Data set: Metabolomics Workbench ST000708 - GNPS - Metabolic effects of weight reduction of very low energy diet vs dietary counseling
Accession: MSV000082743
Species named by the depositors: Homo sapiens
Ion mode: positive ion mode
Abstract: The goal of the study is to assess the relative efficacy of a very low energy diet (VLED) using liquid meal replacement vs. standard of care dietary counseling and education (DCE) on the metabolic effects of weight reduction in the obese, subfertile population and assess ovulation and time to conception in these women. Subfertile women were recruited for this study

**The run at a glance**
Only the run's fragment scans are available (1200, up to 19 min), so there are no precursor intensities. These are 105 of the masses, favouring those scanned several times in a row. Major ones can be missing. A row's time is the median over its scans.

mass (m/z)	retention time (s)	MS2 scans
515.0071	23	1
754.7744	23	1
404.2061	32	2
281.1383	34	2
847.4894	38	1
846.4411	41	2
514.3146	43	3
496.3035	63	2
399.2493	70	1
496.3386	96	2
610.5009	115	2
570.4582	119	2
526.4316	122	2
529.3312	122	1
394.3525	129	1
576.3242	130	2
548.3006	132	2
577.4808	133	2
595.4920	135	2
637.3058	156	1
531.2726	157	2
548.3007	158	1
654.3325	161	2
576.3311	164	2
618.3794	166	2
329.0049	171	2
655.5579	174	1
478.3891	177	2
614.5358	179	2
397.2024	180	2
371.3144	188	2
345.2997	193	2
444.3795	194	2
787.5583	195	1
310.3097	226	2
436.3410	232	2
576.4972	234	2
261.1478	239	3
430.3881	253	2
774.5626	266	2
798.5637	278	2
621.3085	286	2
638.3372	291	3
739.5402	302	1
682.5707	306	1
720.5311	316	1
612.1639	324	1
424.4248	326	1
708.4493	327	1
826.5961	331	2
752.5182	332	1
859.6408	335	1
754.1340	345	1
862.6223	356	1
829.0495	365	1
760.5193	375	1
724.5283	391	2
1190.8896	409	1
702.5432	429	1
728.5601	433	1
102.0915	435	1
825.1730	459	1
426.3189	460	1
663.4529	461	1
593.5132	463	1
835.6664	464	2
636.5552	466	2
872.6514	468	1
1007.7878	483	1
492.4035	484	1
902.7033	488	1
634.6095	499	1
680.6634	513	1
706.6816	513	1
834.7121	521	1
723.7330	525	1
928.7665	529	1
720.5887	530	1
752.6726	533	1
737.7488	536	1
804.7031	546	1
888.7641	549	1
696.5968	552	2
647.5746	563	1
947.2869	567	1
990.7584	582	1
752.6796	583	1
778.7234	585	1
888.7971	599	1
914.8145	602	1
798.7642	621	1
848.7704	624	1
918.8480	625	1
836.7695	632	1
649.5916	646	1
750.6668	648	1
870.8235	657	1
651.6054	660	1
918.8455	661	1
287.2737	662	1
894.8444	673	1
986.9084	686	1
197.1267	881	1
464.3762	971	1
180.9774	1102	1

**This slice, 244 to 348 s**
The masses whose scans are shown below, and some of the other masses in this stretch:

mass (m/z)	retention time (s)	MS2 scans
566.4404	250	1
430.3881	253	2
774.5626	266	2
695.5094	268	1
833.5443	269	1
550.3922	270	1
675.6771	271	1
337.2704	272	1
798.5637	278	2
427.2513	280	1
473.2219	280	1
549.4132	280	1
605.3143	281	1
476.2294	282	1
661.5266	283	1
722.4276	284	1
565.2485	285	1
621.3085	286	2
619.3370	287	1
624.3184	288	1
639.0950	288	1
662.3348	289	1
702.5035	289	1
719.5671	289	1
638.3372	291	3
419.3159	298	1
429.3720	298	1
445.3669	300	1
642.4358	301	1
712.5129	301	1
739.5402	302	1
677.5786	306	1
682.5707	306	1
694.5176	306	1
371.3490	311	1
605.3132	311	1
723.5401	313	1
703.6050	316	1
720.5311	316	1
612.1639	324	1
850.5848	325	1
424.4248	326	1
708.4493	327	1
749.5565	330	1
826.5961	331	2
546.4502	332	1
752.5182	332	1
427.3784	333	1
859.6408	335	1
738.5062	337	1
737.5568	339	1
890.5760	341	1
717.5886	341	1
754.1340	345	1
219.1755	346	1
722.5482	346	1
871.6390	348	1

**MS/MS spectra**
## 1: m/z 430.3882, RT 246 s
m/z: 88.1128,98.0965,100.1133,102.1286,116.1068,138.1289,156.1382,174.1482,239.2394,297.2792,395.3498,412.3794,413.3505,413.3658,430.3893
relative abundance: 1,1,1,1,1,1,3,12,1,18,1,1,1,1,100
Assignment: Ion C25H52NO4+, likely [M+H]+ of C25H51NO4; structure open. Confidence 0.97.
Candidates for C25H51NO4 [M+H]+, with the chance of each: CCCCCCCCCCCCCCCC(=O)OC(C)CN(CC(C)O)CC(C)O (in silico), p=17%; none of these, p=83%
Peaks: 98.0965 C6H12N+; 156.1382 C9H18NO+; 174.1482 C9H20NO2+; 297.2792 C19H37O2+ (loss of C6H15NO2); 395.3498 C25H47O3+ (loss of H2O + NH3); 412.3794 C25H50NO3+ (loss of H2O); 430.3893 C25H52NO4+ precursor

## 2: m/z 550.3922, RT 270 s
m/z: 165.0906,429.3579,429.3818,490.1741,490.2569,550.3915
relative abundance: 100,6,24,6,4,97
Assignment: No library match. Candidate ion formulas, none certain: C32H56NO4S+, score 0.24.

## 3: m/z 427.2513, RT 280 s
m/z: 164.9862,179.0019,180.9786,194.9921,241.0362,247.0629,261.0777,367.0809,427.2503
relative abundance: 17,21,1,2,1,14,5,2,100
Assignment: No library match. Candidate ion formulas, none certain: C23H39O5S+, score 0.29.

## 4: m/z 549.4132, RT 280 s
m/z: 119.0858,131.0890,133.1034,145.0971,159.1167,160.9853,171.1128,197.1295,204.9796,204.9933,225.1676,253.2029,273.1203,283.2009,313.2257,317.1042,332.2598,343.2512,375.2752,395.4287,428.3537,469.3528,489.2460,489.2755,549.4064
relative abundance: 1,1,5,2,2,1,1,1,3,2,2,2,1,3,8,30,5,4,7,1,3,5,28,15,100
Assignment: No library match. Formula: undetermined. Fragments with one fitting formula: 159.1167 C12H15+, 145.0971 C6H13N2O2+.

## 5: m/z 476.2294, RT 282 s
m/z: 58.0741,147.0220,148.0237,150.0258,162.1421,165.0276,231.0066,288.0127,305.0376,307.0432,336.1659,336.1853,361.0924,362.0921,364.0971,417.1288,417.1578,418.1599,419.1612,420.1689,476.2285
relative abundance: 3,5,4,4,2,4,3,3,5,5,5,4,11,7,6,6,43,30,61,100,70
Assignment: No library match. Formula: undetermined. Precursor loses C4H8 to 420.1689, C3H9N to 417.1578.

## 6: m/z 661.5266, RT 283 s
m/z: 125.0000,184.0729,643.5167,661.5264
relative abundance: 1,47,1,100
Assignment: Ion C36H74N2O6P+, likely [M+H]+ of C36H73N2O6P; structure open. Confidence 0.99. Likely class: Sphingolipids.
Peaks: 184.0729 C5H15NO4P+; 661.5264 C36H74N2O6P+ precursor

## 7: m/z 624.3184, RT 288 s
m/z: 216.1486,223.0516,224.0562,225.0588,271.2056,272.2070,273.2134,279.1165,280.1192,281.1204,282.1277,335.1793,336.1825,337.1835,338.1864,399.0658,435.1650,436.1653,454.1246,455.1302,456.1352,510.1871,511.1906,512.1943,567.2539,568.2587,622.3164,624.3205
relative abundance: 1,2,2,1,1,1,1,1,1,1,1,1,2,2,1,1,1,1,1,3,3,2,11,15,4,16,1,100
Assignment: Formula C34H38FN9O2 ([M+H]+), rings plus double bonds: 20. No structure assigned.
Peaks: 216.1486 C13H18N3+; 223.0516 C13H7N2O2+; 224.0562 C11H6N5O+; 273.2134 C10H25N8O+; 281.1204 C16H14FN4+; 337.1835 C20H22FN4+; 456.1352 C22H15FN9O2+ (loss of C12H24); 511.1906 C26H22FN9O2+•; 512.1943 C26H23FN9O2+ (loss of C8H16); 567.2539 C30H30FN9O2+•; 568.2587 C30H31FN9O2+ (loss of C4H8)

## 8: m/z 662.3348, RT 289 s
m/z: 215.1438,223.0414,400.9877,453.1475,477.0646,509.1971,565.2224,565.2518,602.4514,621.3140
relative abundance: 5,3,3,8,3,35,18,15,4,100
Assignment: Ion formula C35H54NO7P2+; adduct and structure open. Another ion of the same compound would help confirm this. Confidence 0.91.
Peaks: 215.1438 C15H19O+; 565.2518 C32H41NO4P2+•; 621.3140 C33H51O7P2+ (loss of C2H3N)

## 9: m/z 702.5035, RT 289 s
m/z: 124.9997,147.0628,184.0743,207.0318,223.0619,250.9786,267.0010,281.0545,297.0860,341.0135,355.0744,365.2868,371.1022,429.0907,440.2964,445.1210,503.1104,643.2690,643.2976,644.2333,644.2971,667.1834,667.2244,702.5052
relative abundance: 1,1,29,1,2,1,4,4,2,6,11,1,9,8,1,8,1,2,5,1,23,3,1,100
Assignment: Fragments are those of a phosphatidylcholine. Mass fits PC 30:2, C38H72NO8P, as [M+H]+.
Peaks: 124.9997 C2H6O4P+; 184.0743 C5H15NO4P+; 702.5052 C38H73NO8P+ precursor

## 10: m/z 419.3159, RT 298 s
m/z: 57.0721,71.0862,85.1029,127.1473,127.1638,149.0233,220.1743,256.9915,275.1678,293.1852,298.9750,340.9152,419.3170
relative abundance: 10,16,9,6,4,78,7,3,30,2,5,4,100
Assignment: Ion formula C26H43O4+; adduct and structure open. Another ion of the same compound would help confirm this. Confidence 0.93.
Peaks: 71.0862 C5H11+; 127.1473 C9H19+; 149.0233 C8H5O3+; 419.3170 C26H43O4+ precursor

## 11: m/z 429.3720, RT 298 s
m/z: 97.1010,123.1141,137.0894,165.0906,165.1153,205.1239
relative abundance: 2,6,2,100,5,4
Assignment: Ion formula C29H49O2+; adduct and structure open. Confidence 0.97.
Peaks: 165.0906 C10H13O2+

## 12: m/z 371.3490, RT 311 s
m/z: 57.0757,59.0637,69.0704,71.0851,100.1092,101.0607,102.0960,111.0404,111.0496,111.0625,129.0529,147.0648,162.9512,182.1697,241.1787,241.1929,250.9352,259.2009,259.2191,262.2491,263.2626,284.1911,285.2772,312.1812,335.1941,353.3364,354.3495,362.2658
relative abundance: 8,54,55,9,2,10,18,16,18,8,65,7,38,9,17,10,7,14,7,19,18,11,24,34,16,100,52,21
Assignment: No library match. Formula: undetermined. Fragments with one fitting formula: 101.0607 C5H9O2+, 71.0851 C5H11+, 69.0704 C5H9+.

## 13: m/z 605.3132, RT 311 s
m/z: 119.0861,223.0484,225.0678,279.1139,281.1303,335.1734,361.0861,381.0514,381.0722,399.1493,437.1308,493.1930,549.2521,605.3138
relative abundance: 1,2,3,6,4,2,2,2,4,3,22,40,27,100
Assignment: Tentatively Bis (2,4-di-tert-butylphenyl) pentaerythritol diphosphite, CC(C)(C)c1ccc(OP2OCC3(CO2)COP(Oc2ccc(C(C)(C)C)cc2C(C)(C)C)OC3)c(C(C)(C)C)c1 (C33H50O6P2, [M+H]+). Confidence 0.60.
Candidates for C33H50O6P2 [M+H]+, with the chance of each: Bis (2,4-di-tert-butylphenyl) pentaerythritol diphosphite, CC(C)(C)c1ccc(OP2OCC3(CO2)COP(Oc2ccc(C(C)(C)C)cc2C(C)(C)C)OC3)c(C(C)(C)C)c1, p=60%; CC(C)(C)c1cccc(C(C)(C)C)c1OP1OCC2(CO1)COP(Oc1c(C(C)(C)C)cccc1C(C)(C)C)OC2, p=9%; none of these, p=31%
Peaks: 223.0484 C4H17O6P2+; 225.0678 C11H14O3P+; 281.1303 C15H22O3P+; 335.1734 C12H33O6P2+; 399.1493 C19H29O5P2+; 493.1930 C25H35O6P2+ (loss of C8H16); 549.2521 C29H43O6P2+ (loss of C4H8); 605.3138 C33H51O6P2+ precursor

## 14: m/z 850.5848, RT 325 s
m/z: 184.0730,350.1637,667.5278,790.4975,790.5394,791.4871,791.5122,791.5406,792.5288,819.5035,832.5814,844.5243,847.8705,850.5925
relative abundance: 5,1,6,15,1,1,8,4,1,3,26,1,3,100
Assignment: Ion formula probably C46H84NNaO9P+. What was isolated is the M+2 isotope of that ion. Confidence 0.56.

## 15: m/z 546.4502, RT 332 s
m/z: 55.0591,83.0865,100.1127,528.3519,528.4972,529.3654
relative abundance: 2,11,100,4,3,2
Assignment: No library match. Candidate ion formulas, none certain: C34H60NO4+, score 0.58. Under C34H60NO4+: assigned product ions: 100.1127 C6H14N+, 83.0865 C6H11+.

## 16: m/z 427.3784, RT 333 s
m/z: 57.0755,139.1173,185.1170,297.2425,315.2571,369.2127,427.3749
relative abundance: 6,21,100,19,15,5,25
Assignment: Ion C26H51O4+, likely [M+H]+ of C26H50O4; structure open. Confidence 0.95. Likely class: Fatty Acyls.
Peaks: 185.1170 C10H17O3+; 297.2425 C18H33O3+ (loss of C8H18O); 427.3749 C26H51O4+ precursor

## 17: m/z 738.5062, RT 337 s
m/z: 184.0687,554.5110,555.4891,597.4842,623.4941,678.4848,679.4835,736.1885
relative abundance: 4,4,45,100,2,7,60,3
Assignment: [M+H]+ of PE 36:5, C41H72NO8P (rule-based lipid annotation).
Peaks: 555.4891 C34H68O3P+ (loss of C7H5NO5); 678.4848 C39H69NO6P+ (loss of C2H4O2)

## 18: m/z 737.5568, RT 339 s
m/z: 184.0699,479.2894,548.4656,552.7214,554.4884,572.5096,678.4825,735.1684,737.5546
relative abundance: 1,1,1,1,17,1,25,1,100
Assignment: Ion C40H79N2NaO6P+, likely [M+Na]+ of C40H79N2O6P; structure open. Confidence 0.99.
Peaks: 678.4825 C37H70NNaO6P+ (loss of C3H9N); 737.5546 C40H79N2NaO6P+ precursor

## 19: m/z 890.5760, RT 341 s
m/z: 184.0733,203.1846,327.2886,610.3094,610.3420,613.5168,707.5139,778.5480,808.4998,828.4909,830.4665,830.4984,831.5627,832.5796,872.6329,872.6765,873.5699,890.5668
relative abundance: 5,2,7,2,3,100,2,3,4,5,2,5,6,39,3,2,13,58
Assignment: Level 4: C46H85NO13P+.
Peaks: 184.0733 C5H15NO4P+; 327.2886 C20H39O3+; 613.5168 C40H69O4+; 808.4998 C40H75NO13P+ (loss of C6H10); 873.5699 C46H84NO12P+•; 890.5668 C46H85NO13P+ precursor

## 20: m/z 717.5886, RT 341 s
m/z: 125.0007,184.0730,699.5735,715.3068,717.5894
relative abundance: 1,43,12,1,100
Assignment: [M+H]+ of SM 35:1;O2, C40H81N2O6P (rule-based lipid annotation).
Peaks: 184.0730 C5H15NO4P+; 717.5894 C40H82N2O6P+ precursor

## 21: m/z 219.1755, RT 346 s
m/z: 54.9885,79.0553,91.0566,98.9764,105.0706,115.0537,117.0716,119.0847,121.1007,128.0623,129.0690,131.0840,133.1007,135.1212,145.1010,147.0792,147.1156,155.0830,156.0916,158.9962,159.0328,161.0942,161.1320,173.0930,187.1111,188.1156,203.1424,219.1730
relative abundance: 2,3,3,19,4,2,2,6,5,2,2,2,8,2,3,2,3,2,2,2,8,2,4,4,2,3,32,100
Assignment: Ion formula C15H23O+; adduct and structure open. Confidence 1.00.
Peaks: 79.0553 C6H7+ (loss of C9H16O); 105.0706 C8H9+ (loss of C7H14O); 115.0537 C9H7+; 119.0847 C9H11+ (loss of C6H12O); 121.1007 C9H13+ (loss of C6H10O); 133.1007 C10H13+ (loss of C5H10O); 145.1010 C11H13+ (loss of C4H10O); 161.1320 C12H17+ (loss of C3H6O); 203.1424 C14H19O+ (loss of CH4); 219.1730 C15H23O+ precursor

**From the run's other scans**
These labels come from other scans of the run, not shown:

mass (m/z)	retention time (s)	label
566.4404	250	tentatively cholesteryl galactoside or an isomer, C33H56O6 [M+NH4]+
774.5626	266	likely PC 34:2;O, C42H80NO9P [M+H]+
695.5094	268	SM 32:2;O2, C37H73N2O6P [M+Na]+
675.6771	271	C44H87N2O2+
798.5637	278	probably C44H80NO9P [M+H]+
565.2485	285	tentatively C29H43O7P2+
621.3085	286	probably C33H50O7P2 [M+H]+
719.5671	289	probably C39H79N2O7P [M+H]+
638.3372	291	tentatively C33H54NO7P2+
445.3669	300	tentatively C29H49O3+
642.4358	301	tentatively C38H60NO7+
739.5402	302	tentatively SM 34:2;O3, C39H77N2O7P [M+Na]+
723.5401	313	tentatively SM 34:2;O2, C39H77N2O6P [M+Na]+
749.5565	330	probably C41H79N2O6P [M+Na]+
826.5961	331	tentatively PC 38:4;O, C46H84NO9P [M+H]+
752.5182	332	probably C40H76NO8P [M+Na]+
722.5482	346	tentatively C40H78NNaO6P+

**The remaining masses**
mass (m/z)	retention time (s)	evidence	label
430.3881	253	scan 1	probably C25H51NO4 [M+H]+
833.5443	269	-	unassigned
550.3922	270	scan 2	unassigned
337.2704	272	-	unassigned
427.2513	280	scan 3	unassigned
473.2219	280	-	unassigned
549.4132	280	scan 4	unassigned
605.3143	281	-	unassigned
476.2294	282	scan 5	unassigned
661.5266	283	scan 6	probably C36H73N2O6P [M+H]+
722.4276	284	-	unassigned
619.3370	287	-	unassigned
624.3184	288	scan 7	probably C34H38FN9O2 [M+H]+
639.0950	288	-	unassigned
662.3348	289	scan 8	probably C35H54NO7P2+
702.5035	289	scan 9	PC 30:2, C38H72NO8P [M+H]+
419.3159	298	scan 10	probably C26H43O4+
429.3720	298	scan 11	C29H49O2+
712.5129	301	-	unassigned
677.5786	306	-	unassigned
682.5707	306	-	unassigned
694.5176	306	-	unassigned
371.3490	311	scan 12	unassigned
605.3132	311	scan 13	tentatively Bis (2,4-di-tert-butylphenyl) pentaerythritol diphosphite, C33H50O6P2 [M+H]+, usually a lab contaminant
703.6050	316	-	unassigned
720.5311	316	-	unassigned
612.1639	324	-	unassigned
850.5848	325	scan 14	perhaps an isotope peak of C46H84NNaO9P+
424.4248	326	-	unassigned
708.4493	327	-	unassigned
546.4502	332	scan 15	unassigned
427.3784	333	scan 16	probably C26H50O4 [M+H]+
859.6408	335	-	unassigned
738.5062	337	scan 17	PE 36:5, C41H72NO8P [M+H]+
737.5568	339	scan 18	probably C40H79N2O6P [M+Na]+
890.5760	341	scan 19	C46H85NO13P+
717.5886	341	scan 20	SM 35:1;O2, C40H81N2O6P [M+H]+
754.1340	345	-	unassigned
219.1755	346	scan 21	C15H23O+
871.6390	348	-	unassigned